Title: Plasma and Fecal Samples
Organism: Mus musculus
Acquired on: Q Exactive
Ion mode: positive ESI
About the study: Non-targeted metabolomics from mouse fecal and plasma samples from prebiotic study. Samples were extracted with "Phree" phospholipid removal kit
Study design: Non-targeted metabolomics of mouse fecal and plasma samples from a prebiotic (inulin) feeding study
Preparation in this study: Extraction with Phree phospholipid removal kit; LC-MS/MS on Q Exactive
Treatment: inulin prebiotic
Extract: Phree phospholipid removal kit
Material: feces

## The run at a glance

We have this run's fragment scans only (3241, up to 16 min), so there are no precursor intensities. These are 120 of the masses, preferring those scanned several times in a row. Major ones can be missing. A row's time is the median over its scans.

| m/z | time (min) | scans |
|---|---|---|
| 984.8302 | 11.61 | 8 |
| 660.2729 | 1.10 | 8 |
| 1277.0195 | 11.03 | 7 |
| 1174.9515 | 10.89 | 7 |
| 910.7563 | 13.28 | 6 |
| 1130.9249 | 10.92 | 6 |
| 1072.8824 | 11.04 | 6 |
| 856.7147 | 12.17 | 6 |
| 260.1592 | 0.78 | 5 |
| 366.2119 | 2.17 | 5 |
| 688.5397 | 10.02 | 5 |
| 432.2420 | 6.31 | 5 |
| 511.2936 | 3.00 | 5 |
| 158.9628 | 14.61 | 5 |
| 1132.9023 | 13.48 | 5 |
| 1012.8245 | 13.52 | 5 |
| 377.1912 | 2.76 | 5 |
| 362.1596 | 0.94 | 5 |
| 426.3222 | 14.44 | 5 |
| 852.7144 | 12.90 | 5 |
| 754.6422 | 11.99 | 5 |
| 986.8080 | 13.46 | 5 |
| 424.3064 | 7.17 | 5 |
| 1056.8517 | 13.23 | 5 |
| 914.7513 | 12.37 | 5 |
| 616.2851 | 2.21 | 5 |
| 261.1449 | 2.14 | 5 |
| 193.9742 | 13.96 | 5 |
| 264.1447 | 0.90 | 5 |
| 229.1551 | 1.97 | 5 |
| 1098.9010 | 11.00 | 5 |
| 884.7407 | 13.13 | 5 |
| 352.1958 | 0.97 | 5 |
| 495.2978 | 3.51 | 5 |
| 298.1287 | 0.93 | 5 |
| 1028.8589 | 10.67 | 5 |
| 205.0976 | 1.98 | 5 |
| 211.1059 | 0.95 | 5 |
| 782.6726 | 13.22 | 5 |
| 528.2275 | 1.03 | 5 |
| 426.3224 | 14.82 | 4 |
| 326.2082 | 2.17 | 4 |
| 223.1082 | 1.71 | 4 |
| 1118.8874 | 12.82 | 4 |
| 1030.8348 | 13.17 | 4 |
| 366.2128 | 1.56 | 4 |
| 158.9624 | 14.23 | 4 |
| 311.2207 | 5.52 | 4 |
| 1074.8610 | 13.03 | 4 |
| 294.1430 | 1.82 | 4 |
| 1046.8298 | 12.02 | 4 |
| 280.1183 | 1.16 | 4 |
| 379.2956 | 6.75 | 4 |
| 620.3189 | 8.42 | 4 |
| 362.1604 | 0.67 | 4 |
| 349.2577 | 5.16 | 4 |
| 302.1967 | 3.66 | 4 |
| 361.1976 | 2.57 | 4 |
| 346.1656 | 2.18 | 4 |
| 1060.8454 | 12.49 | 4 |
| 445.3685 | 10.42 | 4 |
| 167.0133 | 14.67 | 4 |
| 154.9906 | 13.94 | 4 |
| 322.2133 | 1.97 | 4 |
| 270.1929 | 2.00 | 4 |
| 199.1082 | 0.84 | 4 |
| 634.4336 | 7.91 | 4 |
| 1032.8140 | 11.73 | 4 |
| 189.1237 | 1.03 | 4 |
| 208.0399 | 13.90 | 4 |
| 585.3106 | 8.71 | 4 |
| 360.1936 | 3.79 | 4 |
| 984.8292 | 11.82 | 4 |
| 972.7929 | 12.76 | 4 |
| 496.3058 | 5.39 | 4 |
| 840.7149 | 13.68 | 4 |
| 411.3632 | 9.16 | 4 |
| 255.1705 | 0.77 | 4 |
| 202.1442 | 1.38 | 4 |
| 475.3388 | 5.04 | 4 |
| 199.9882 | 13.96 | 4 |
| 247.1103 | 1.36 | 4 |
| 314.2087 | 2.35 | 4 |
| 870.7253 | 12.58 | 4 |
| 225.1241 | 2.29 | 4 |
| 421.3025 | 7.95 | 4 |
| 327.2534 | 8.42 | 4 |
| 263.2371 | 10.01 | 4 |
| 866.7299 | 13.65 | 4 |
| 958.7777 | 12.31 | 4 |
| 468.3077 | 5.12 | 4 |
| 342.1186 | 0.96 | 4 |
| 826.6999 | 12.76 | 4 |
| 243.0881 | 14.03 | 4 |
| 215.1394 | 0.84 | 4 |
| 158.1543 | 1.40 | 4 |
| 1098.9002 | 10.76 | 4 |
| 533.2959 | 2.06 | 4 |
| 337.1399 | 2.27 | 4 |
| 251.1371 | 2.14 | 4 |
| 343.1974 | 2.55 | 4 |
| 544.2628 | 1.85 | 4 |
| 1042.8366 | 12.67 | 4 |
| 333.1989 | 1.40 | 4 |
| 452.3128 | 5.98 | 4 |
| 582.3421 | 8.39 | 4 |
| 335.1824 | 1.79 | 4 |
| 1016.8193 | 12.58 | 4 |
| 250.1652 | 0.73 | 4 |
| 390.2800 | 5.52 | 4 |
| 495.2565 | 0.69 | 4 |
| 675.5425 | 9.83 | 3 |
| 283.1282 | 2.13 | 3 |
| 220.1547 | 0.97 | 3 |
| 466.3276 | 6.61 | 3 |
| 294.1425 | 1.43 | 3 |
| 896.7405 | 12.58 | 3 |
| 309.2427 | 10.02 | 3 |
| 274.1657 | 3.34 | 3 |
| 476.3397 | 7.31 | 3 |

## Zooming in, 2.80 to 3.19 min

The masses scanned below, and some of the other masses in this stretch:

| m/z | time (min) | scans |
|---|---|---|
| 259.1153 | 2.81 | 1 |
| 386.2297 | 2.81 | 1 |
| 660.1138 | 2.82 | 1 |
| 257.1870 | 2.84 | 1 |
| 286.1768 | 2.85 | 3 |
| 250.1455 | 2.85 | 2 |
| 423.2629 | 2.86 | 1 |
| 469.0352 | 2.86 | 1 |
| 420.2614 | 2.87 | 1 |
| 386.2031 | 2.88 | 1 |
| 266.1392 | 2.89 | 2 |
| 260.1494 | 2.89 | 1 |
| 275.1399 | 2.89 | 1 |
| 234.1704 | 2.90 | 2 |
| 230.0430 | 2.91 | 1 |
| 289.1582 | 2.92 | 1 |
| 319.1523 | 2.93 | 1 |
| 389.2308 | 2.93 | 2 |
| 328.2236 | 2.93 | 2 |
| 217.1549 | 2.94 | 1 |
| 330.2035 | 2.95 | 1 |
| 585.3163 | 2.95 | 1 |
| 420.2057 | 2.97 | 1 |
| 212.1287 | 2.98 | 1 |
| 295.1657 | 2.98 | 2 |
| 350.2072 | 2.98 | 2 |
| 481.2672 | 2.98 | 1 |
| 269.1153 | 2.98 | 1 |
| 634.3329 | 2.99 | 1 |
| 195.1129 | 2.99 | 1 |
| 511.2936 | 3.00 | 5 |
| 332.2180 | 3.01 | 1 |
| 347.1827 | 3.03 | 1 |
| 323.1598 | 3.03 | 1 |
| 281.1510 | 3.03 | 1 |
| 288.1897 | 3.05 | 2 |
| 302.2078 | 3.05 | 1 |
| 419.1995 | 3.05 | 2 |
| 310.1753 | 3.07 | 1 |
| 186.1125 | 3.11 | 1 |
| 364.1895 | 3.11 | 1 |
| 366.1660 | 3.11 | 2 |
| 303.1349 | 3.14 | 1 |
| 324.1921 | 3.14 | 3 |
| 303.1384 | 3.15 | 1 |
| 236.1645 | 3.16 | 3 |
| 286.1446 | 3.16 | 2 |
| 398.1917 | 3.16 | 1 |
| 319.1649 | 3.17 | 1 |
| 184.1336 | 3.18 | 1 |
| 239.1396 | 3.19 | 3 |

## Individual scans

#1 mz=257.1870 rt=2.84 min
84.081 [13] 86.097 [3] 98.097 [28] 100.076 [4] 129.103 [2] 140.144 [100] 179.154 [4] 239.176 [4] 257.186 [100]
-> C13H25N2O3+; most likely C13H24N2O3 as [M+H]+. No structure assigned.
Assigned peaks:
- 84.081 C5H10N+ loss of C8H15NO3
- 98.097 C6H12N+ loss of C7H13NO3
- 140.144 C9H18N+ loss of C4H7NO3
- 239.176 C13H23N2O2+ loss of H2O
- 257.186 C13H25N2O3+ (precursor)

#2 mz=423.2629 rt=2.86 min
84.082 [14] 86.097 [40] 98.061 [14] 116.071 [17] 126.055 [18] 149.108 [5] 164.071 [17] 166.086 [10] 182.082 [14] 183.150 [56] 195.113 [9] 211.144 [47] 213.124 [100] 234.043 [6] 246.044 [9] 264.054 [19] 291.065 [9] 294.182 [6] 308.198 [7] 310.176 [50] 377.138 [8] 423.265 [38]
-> C21H35N4O5+; most likely C21H34N4O5 as [M+H]+. No structure assigned. Likely class: Polypeptides.
Assigned peaks:
- 84.082 C5H10N+
- 86.097 C5H12N+
- 98.061 C5H8NO+
- 116.071 C5H10NO2+
- 126.055 C6H8NO2+
- 149.108 C9H13N2+
- 164.071 C9H10NO2+
- 166.086 C9H12NO2+
- 182.082 C9H12NO3+
- 183.150 C10H19N2O+
- 195.113 C10H15N2O2+
- 211.144 C11H19N2O2+
- 213.124 C10H17N2O3+
- 294.182 C15H24N3O3+ loss of C6H11NO2
- 308.198 C16H26N3O3+ loss of C5H9NO2
- 310.176 C15H24N3O4+ loss of C6H11NO
- 423.265 C21H35N4O5+ (precursor)
Ranked candidates for C21H34N4O5 [M+H]+:
- CC(C)CC(N)C(=O)N1CCCC1C(=O)N1CCCC1C(=O)N1CCCC1C(=O)O (in silico) (0.12)
- CCC(C)C(N)C(=O)N1CCCC1C(=O)N1CCCC1C(=O)N1CCCC1C(=O)O (in silico) (0.09)
- not listed (0.79)

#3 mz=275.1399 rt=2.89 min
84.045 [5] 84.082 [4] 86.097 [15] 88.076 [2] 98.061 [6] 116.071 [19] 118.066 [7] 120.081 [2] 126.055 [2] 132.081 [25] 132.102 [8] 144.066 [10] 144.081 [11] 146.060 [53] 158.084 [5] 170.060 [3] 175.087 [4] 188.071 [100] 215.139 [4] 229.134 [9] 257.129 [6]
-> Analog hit: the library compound | CC(O)CNC(Cc1c[nH]c2ccccc12)C(=O)O | [M+H]+ | delta +12.0000 | +C. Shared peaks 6, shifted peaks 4. Likely C15H18N2O3, observed as [M+H]+. Treat the relationship as a lead only.
Assigned peaks:
- 98.061 C5H8NO+ loss of C10H11NO2
- 118.066 C8H8N+ loss of C7H11NO3
- 126.055 C6H8NO2+ loss of C9H11NO
- 132.081 C9H10N+ loss of C6H9NO3
- 144.066 C6H10NO3+ loss of C9H9N
- 144.081 C10H10N+ loss of C5H9NO3
- 146.060 C9H8NO+ loss of C6H11NO2
- 170.060 C11H8NO+ loss of C4H11NO2
- 188.071 C11H10NO2+ loss of C4H9NO
- 229.134 C14H17N2O+ loss of CH2O2

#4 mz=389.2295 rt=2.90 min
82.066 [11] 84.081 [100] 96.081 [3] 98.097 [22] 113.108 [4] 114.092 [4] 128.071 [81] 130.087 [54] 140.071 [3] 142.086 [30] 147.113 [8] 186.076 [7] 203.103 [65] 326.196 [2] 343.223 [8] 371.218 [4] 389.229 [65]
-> C18H33N2O7+; most likely C18H32N2O7 as [M+H]+. No structure assigned. Likely class: Carboxylic acids and derivatives.
Assigned peaks:
- 82.066 C5H8N+
- 84.081 C5H10N+
- 98.097 C6H12N+
- 128.071 C6H10NO2+
- 130.087 C6H12NO2+
- 142.086 C7H12NO2+
- 147.113 C6H15N2O2+
- 186.076 C8H12NO4+
- 203.103 C8H15N2O4+ loss of C10H18O3
- 343.223 C17H31N2O5+ loss of CH2O2
- 371.218 C18H31N2O6+ loss of H2O
- 389.229 C18H33N2O7+ (precursor)

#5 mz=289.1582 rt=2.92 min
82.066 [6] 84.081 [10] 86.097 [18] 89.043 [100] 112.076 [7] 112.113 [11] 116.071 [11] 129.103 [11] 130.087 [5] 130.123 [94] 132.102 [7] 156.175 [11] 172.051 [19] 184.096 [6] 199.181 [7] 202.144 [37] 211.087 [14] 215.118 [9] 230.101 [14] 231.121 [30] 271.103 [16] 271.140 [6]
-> Ranked ion formulas (unconfirmed): C13H25N2O3S+ 0.30. By mass alone: 156.175 C10H22N+, 130.123 C7H16NO+, 130.087 C6H12NO2+, 129.103 C6H13N2O+, 116.071 C5H10NO2+, 112.113 C7H14N+, 112.076 C6H10NO+, 86.097 C5H12N+, 84.081 C5H10N+, 82.066 C5H8N+. Commonly read as 86.097 (leucine or isoleucine immonium), though other structures fit.

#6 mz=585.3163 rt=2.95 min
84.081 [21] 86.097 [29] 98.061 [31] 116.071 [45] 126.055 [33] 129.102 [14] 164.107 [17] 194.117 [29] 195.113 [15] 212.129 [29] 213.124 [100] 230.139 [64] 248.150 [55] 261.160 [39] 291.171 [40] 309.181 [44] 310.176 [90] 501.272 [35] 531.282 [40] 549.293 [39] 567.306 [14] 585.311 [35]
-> C27H45N4O10+; most likely C27H44N4O10 as [M+H]+. No structure assigned.
Assigned peaks:
- 84.081 C5H10N+
- 86.097 C5H12N+
- 98.061 C5H8NO+
- 116.071 C5H10NO2+
- 126.055 C6H8NO2+
- 129.102 C6H13N2O+
- 164.107 C10H14NO+
- 194.117 C11H16NO2+
- 195.113 C10H15N2O2+
- 212.129 C11H18NO3+
- 213.124 C10H17N2O3+
- 230.139 C11H20NO4+
- 248.150 C11H22NO5+
- 261.160 C15H21N2O2+
- 291.171 C16H23N2O3+
- 309.181 C16H25N2O4+
- 310.176 C15H24N3O4+
- 531.282 C27H39N4O7+ loss of 3 H2O
- 549.293 C27H41N4O8+ loss of 2 H2O
- 567.306 C27H43N4O9+ loss of H2O
- 585.311 C27H45N4O10+ (precursor)
Ranked candidates for C27H44N4O10 [M+H]+:
- CC(C)CC(NCC(=O)C(O)C(O)C(O)CO)C(=O)N1CCCC1C(=O)N1CCCC1C(=O)N1CCCC1C(=O)O (in silico) (0.11)
- CCC(C)C(NCC(=O)C(O)C(O)C(O)CO)C(=O)N1CCCC1C(=O)N1CCCC1C(=O)N1CCCC1C(=O)O (in silico) (0.03)
- not listed (0.86)

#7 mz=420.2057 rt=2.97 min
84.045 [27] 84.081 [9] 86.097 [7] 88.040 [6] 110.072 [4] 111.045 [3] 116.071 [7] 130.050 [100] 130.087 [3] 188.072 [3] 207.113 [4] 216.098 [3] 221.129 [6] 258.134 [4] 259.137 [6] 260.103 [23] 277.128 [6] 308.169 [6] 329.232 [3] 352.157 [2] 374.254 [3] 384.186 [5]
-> C19H34NO7S+; most likely C19H33NO7S as [M+H]+. No structure assigned. Likely class: Carboxylic acids and derivatives.
Assigned peaks:
- 84.045 C4H6NO+
- 84.081 C5H10N+
- 86.097 C5H12N+
- 88.040 C3H6NO2+
- 116.071 C5H10NO2+
- 130.050 C5H8NO3+
- 259.137 C13H23O3S+ loss of C6H11NO4
- 308.169 C17H26NO2S+
- 384.186 C19H30NO5S+ loss of 2 H2O

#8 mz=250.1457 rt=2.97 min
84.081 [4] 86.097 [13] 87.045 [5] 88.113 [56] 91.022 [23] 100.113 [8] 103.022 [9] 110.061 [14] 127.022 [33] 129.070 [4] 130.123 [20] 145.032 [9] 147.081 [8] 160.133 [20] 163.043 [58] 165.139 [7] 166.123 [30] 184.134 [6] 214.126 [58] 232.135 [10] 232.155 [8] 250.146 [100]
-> Losses from the precursor: H2O to 232.135. By mass alone: 130.123 C7H16NO+, 129.070 C10H9+, 110.061 C6H8NO+, 100.113 C6H14N+, 88.113 C5H14N+, 87.045 C4H7O2+, 86.097 C5H12N+, 84.081 C5H10N+. Commonly read as 86.097 (leucine or isoleucine immonium), though other structures fit.

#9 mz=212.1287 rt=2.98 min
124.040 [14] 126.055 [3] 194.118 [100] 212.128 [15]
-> The ion is C11H18NO3+.
Assigned peaks:
- 124.040 C6H6NO2+ loss of C5H12O
- 194.118 C11H16NO2+ loss of H2O
- 212.128 C11H18NO3+ (precursor)

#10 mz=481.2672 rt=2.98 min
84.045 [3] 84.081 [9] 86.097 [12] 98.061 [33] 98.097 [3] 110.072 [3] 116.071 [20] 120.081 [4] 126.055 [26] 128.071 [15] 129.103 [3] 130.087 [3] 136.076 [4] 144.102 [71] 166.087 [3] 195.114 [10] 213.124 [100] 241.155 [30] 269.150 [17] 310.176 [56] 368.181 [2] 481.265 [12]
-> C23H37N4O7+; most likely C23H36N4O7 as [M+H]+. No structure assigned.
Assigned peaks:
- 84.081 C5H10N+
- 86.097 C5H12N+
- 98.061 C5H8NO+
- 116.071 C5H10NO2+
- 120.081 C8H10N+
- 126.055 C6H8NO2+
- 128.071 C6H10NO2+
- 144.102 C7H14NO2+
- 195.114 C10H15N2O2+
- 213.124 C10H17N2O3+
- 241.155 C12H21N2O3+
- 269.150 C13H21N2O4+
- 310.176 C15H24N3O4+ loss of C8H13NO3
- 481.265 C23H37N4O7+ (precursor)

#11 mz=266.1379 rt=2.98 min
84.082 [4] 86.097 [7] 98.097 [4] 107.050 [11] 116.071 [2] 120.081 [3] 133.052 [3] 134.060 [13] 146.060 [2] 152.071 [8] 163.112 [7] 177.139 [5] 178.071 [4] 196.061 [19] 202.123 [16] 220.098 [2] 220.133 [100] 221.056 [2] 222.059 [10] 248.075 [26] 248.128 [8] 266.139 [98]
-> The ion is C14H20NO4+.
Assigned peaks:
- 84.082 C5H10N+ loss of C9H10O4
- 86.097 C5H12N+ loss of C9H8O4
- 107.050 C7H7O+ loss of C7H13NO3
- 134.060 C8H8NO+ loss of C6H12O3
- 152.071 C8H10NO2+ loss of C6H10O2
- 163.112 C11H15O+ loss of C3H5NO3
- 196.061 C9H10NO4+ loss of C5H10
- 202.123 C13H16NO+ loss of CH2O2 + H2O
- 220.133 C13H18NO2+ loss of CH2O2
- 248.128 C14H18NO3+ loss of H2O
- 266.139 C14H20NO4+ (precursor)

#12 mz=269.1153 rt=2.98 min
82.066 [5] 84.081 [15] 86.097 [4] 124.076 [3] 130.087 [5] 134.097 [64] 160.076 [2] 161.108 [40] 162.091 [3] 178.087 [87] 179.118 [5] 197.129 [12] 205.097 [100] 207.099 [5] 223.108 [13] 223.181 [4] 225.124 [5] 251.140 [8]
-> C12H17N2O5+; most likely C12H16N2O5 as [M+H]+. No structure assigned. Likely class: Carboxylic acids and derivatives.
Assigned peaks:
- 82.066 C5H8N+ loss of C7H9NO5
- 84.081 C5H10N+ loss of C7H7NO5
- 86.097 C5H12N+ loss of C7H5NO5
- 130.087 C6H12NO2+ loss of C6H5NO3
- 134.097 C9H12N+ loss of C3H5NO5
- 161.108 C10H13N2+ loss of C2H4O5
- 178.087 C10H12NO2+ loss of C2H5NO3
- 179.118 C10H15N2O+ loss of C2H2O4
- 197.129 C10H17N2O2+ loss of C2O3
- 205.097 C11H13N2O2+ loss of CH2O2 + H2O
- 223.108 C11H15N2O3+ loss of CH2O2
- 225.124 C11H17N2O3+ loss of CO2
Ranked candidates for C12H16N2O5 [M+H]+:
- NC(CCCCn1c(C=O)ccc1C(=O)O)C(=O)O (in silico) (0.18)
- not listed (0.82)

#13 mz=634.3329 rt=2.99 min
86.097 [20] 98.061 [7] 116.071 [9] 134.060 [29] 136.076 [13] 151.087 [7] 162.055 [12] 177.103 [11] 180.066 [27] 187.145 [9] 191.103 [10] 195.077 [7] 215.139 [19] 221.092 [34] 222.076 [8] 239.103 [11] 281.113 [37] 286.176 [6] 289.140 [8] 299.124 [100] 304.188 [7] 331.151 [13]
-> Ion formula probably C27H48N5O12+.
Assigned peaks:
- 86.097 C5H12N+
- 98.061 C5H8NO+
- 116.071 C5H10NO2+
- 134.060 C8H8NO+
- 136.076 C8H10NO+
- 151.087 C8H11N2O+
- 162.055 C9H8NO2+
- 177.103 C10H13N2O+
- 180.066 C9H10NO3+
- 187.145 C9H19N2O2+
- 191.103 C7H15N2O4+
- 195.077 C9H11N2O3+
- 215.139 C10H19N2O3+
- 221.092 C11H13N2O3+
- 222.076 C11H12NO4+
- 239.103 C11H15N2O4+
- 281.113 C13H17N2O5+
- 286.176 C13H24N3O4+
- 289.140 C12H21N2O6+
- 299.124 C13H19N2O6+
- 331.151 C14H23N2O7+

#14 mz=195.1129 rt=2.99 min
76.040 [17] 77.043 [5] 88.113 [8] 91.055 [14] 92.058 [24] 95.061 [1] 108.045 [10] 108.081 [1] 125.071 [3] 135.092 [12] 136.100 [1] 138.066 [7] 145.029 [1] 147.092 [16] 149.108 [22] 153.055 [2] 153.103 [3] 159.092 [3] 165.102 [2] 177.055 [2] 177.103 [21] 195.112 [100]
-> The ion is C10H15N2O2+.
Assigned peaks:
- 76.040 C2H6NO2+ loss of C8H9N
- 91.055 C7H7+ loss of C3H8N2O2
- 95.061 C5H7N2+ loss of C5H8O2
- 108.045 C6H6NO+ loss of C4H9NO
- 108.081 C7H10N+ loss of C3H5NO2
- 125.071 C6H9N2O+ loss of C4H6O
- 135.092 C8H11N2+ loss of C2H4O2
- 147.092 C9H11N2+ loss of CH4O2
- 149.108 C9H13N2+ loss of CH2O2
- 153.103 C8H13N2O+ loss of C2H2O
- 159.092 C10H11N2+ loss of 2 H2O
- 165.102 C9H13N2O+ loss of CH2O
- 177.103 C10H13N2O+ loss of H2O
- 195.112 C10H15N2O2+ (precursor)

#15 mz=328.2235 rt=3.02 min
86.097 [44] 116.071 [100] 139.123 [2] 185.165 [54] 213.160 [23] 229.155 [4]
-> C16H30N3O4+; most likely C16H29N3O4 as [M+H]+. No structure assigned. Likely class: Carboxylic acids and derivatives.
Assigned peaks:
- 86.097 C5H12N+
- 116.071 C5H10NO2+
- 185.165 C10H21N2O+ loss of C6H9NO3
- 213.160 C11H21N2O2+ loss of C5H9NO2
Ranked candidates for C16H29N3O4 [M+H]+:
- Ile-Val-Pro, CCC(C)C(N)C(=O)NC(C(=O)N1CCCC1C(=O)O)C(C)C (0.10)
- Val-Ile-Pro, CCC(C)C(NC(=O)C(N)C(C)C)C(=O)N1CCCC1C(=O)O (0.08)
- Leu-Val-Pro, CC(C)CC(N)C(=O)NC(C(=O)N1CCCC1C(=O)O)C(C)C (0.06)
- Val-Leu-Pro, CC(C)CC(NC(=O)C(N)C(C)C)C(=O)N1CCCC1C(=O)O (0.04)
- not listed (0.72)

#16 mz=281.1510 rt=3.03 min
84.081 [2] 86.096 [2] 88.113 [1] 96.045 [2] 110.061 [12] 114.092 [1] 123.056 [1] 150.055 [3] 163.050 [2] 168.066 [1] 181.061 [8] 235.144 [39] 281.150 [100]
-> Ion formula probably C14H21N2O4+. This scan alone may not settle the call.
Assigned peaks:
- 86.096 C5H12N+ loss of C9H9NO4
- 96.045 C5H6NO+ loss of C9H15NO3
- 110.061 C6H8NO+ loss of C8H13NO3
- 150.055 C8H8NO2+ loss of C6H13NO2
- 163.050 C8H7N2O2+ loss of C6H14O2
- 181.061 C8H9N2O3+ loss of C6H12O
- 235.144 C13H19N2O2+ loss of CH2O2
- 281.150 C14H21N2O4+ (precursor)

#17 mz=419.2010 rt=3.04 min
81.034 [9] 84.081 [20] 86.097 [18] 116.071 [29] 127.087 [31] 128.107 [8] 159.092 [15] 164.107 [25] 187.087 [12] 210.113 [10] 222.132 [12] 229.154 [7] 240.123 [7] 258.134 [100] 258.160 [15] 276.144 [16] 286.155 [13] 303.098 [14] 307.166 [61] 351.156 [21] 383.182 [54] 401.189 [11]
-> Ranked ion formulas (unconfirmed): C18H31N2O9+ 0.18. Losses from the precursor: 2 H2O to 383.182. By mass alone: 164.107 C10H14NO+, 159.092 C10H11N2+, 127.087 C6H11N2O+, 116.071 C5H10NO2+, 86.097 C5H12N+, 84.081 C5H10N+, 81.034 C5H5O+. Commonly read as 86.097 (leucine or isoleucine immonium), 84.081 (lysine or pipecolate immonium), though other structures fit.

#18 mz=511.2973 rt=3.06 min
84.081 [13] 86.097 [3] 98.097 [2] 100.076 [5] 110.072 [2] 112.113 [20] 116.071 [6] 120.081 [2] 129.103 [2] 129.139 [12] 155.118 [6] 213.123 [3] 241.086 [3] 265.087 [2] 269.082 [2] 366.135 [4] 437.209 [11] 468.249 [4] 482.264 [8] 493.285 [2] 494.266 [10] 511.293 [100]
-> Ranked ion formulas (unconfirmed): C33H39N2O3+ 0.29. By mass alone: 155.118 C8H15N2O+, 129.139 C7H17N2+, 129.103 C6H13N2O+, 120.081 C8H10N+, 116.071 C5H10NO2+, 112.113 C7H14N+, 100.076 C5H10NO+, 98.097 C6H12N+, 86.097 C5H12N+, 84.081 C5H10N+. Commonly read as 86.097 (leucine or isoleucine immonium), 84.081 (lysine or pipecolate immonium), though other structures fit.

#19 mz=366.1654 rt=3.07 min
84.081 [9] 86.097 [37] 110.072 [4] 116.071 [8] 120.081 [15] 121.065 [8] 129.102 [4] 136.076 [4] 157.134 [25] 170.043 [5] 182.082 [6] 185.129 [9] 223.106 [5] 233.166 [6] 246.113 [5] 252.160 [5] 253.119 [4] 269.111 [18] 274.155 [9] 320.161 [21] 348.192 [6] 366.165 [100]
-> Ranked ion formulas (unconfirmed): C17H24N3O6+ 0.46. Losses from the precursor: CH2O2 to 320.161. By mass alone: 136.076 C8H10NO+, 121.065 C8H9O+, 120.081 C8H10N+, 116.071 C5H10NO2+, 86.097 C5H12N+, 84.081 C5H10N+. Commonly read as 120.081 (phenylalanine immonium), 86.097 (leucine or isoleucine immonium), 84.081 (lysine or pipecolate immonium), though other structures fit.

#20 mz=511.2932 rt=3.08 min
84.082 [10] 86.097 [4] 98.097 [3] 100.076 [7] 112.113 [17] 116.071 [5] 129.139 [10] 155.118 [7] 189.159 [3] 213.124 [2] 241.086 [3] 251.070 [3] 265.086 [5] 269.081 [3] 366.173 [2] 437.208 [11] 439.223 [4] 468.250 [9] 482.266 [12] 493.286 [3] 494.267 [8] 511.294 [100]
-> Ranked ion formulas (unconfirmed): C28H39N4O5+ 0.46. Losses from the precursor: NH3 to 494.267. By mass alone: 129.139 C7H17N2+, 116.071 C5H10NO2+, 112.113 C7H14N+, 100.076 C5H10NO+, 98.097 C6H12N+, 86.097 C5H12N+, 84.082 C5H10N+. Commonly read as 86.097 (leucine or isoleucine immonium), 84.082 (lysine or pipecolate immonium), though other structures fit.

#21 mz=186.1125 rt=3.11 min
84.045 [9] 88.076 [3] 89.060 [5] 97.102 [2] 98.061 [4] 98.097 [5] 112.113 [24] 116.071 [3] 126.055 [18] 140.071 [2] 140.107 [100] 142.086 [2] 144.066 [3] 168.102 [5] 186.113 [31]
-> The ion is C9H16NO3+.
Assigned peaks:
- 84.045 C4H6NO+ loss of C5H10O2
- 89.060 C4H9O2+ loss of C5H7NO
- 98.061 C5H8NO+ loss of C4H8O2
- 98.097 C6H12N+ loss of C3H4O3
- 112.113 C7H14N+ loss of C2H2O3
- 126.055 C6H8NO2+ loss of C3H8O
- 140.107 C8H14NO+ loss of CH2O2
- 168.102 C9H14NO2+ loss of H2O
- 186.113 C9H16NO3+ (precursor)

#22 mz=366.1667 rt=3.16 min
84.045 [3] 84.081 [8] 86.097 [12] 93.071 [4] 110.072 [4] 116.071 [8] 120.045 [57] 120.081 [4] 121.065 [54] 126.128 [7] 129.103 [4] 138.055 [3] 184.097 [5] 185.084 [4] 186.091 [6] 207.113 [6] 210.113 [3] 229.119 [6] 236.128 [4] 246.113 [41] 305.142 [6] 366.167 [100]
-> Ion formula probably C17H24N3O6+. The call may need more than this one scan.
Assigned peaks:
- 84.045 C4H6NO+
- 84.081 C5H10N+
- 86.097 C5H12N+
- 93.071 C7H9+
- 110.072 C5H8N3+
- 116.071 C5H10NO2+
- 120.045 C7H6NO+
- 120.081 C8H10N+
- 121.065 C8H9O+
- 126.128 C8H16N+
- 129.103 C6H13N2O+
- 138.055 C7H8NO2+
- 184.097 C9H14NO3+ loss of C8H10N2O3
- 186.091 C12H12NO+ loss of C5H12N2O5
- 207.113 C11H15N2O2+ loss of C6H9NO4
- 210.113 C11H16NO3+ loss of C6H8N2O3
- 229.119 C10H17N2O4+ loss of C7H7NO2
- 236.128 C13H18NO3+ loss of C4H6N2O3
- 246.113 C14H16NO3+ loss of C3H8N2O3
- 366.167 C17H24N3O6+ (precursor)

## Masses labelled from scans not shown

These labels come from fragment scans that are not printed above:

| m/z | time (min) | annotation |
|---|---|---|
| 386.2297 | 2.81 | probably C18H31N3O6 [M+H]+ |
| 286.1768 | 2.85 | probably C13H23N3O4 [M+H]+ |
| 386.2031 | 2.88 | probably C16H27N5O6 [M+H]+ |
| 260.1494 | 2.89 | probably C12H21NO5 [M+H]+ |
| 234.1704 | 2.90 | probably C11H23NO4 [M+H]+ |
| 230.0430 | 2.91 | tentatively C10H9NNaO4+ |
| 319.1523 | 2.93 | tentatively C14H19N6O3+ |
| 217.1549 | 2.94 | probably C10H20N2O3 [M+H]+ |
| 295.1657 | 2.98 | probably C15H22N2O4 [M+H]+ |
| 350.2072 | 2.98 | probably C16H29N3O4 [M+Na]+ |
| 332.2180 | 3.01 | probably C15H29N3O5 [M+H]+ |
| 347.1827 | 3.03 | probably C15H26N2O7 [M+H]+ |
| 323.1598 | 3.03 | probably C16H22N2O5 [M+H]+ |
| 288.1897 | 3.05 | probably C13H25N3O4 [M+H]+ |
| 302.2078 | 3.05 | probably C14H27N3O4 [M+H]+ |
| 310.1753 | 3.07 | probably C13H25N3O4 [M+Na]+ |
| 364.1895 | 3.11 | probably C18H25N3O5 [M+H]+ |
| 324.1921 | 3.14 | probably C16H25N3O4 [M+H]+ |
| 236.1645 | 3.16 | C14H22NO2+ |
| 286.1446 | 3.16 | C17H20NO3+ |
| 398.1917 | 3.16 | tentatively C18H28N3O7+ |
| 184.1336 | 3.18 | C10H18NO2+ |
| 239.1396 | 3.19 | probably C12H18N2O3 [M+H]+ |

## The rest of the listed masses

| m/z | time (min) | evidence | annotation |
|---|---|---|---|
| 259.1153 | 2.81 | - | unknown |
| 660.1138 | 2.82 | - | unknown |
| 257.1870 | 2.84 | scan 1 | probably C13H24N2O3 [M+H]+ |
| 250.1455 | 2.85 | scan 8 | unknown |
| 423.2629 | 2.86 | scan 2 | probably C21H34N4O5 [M+H]+ |
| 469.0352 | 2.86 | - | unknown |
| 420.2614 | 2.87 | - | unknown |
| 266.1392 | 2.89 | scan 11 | C14H20NO4+ |
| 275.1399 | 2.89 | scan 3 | probably C15H18N2O3 [M+H]+ |
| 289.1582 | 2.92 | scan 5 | unknown |
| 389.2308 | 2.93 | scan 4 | probably C18H32N2O7 [M+H]+ |
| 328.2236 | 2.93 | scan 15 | probably C16H29N3O4 [M+H]+ |
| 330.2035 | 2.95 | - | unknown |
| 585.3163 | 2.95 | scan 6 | probably C27H44N4O10 [M+H]+ |
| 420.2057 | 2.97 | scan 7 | probably C19H33NO7S [M+H]+ |
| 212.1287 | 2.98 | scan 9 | C11H18NO3+ |
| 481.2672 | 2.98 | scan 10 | probably C23H36N4O7 [M+H]+ |
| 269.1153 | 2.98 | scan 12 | probably C12H16N2O5 [M+H]+ |
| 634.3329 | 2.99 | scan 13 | tentatively C27H48N5O12+ |
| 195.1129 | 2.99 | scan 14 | C10H15N2O2+ |
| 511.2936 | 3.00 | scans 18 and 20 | unknown |
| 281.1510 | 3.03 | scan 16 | tentatively C14H21N2O4+ |
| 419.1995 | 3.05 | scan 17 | unknown |
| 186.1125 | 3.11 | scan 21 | C9H16NO3+ |
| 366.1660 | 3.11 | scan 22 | tentatively C17H24N3O6+ |
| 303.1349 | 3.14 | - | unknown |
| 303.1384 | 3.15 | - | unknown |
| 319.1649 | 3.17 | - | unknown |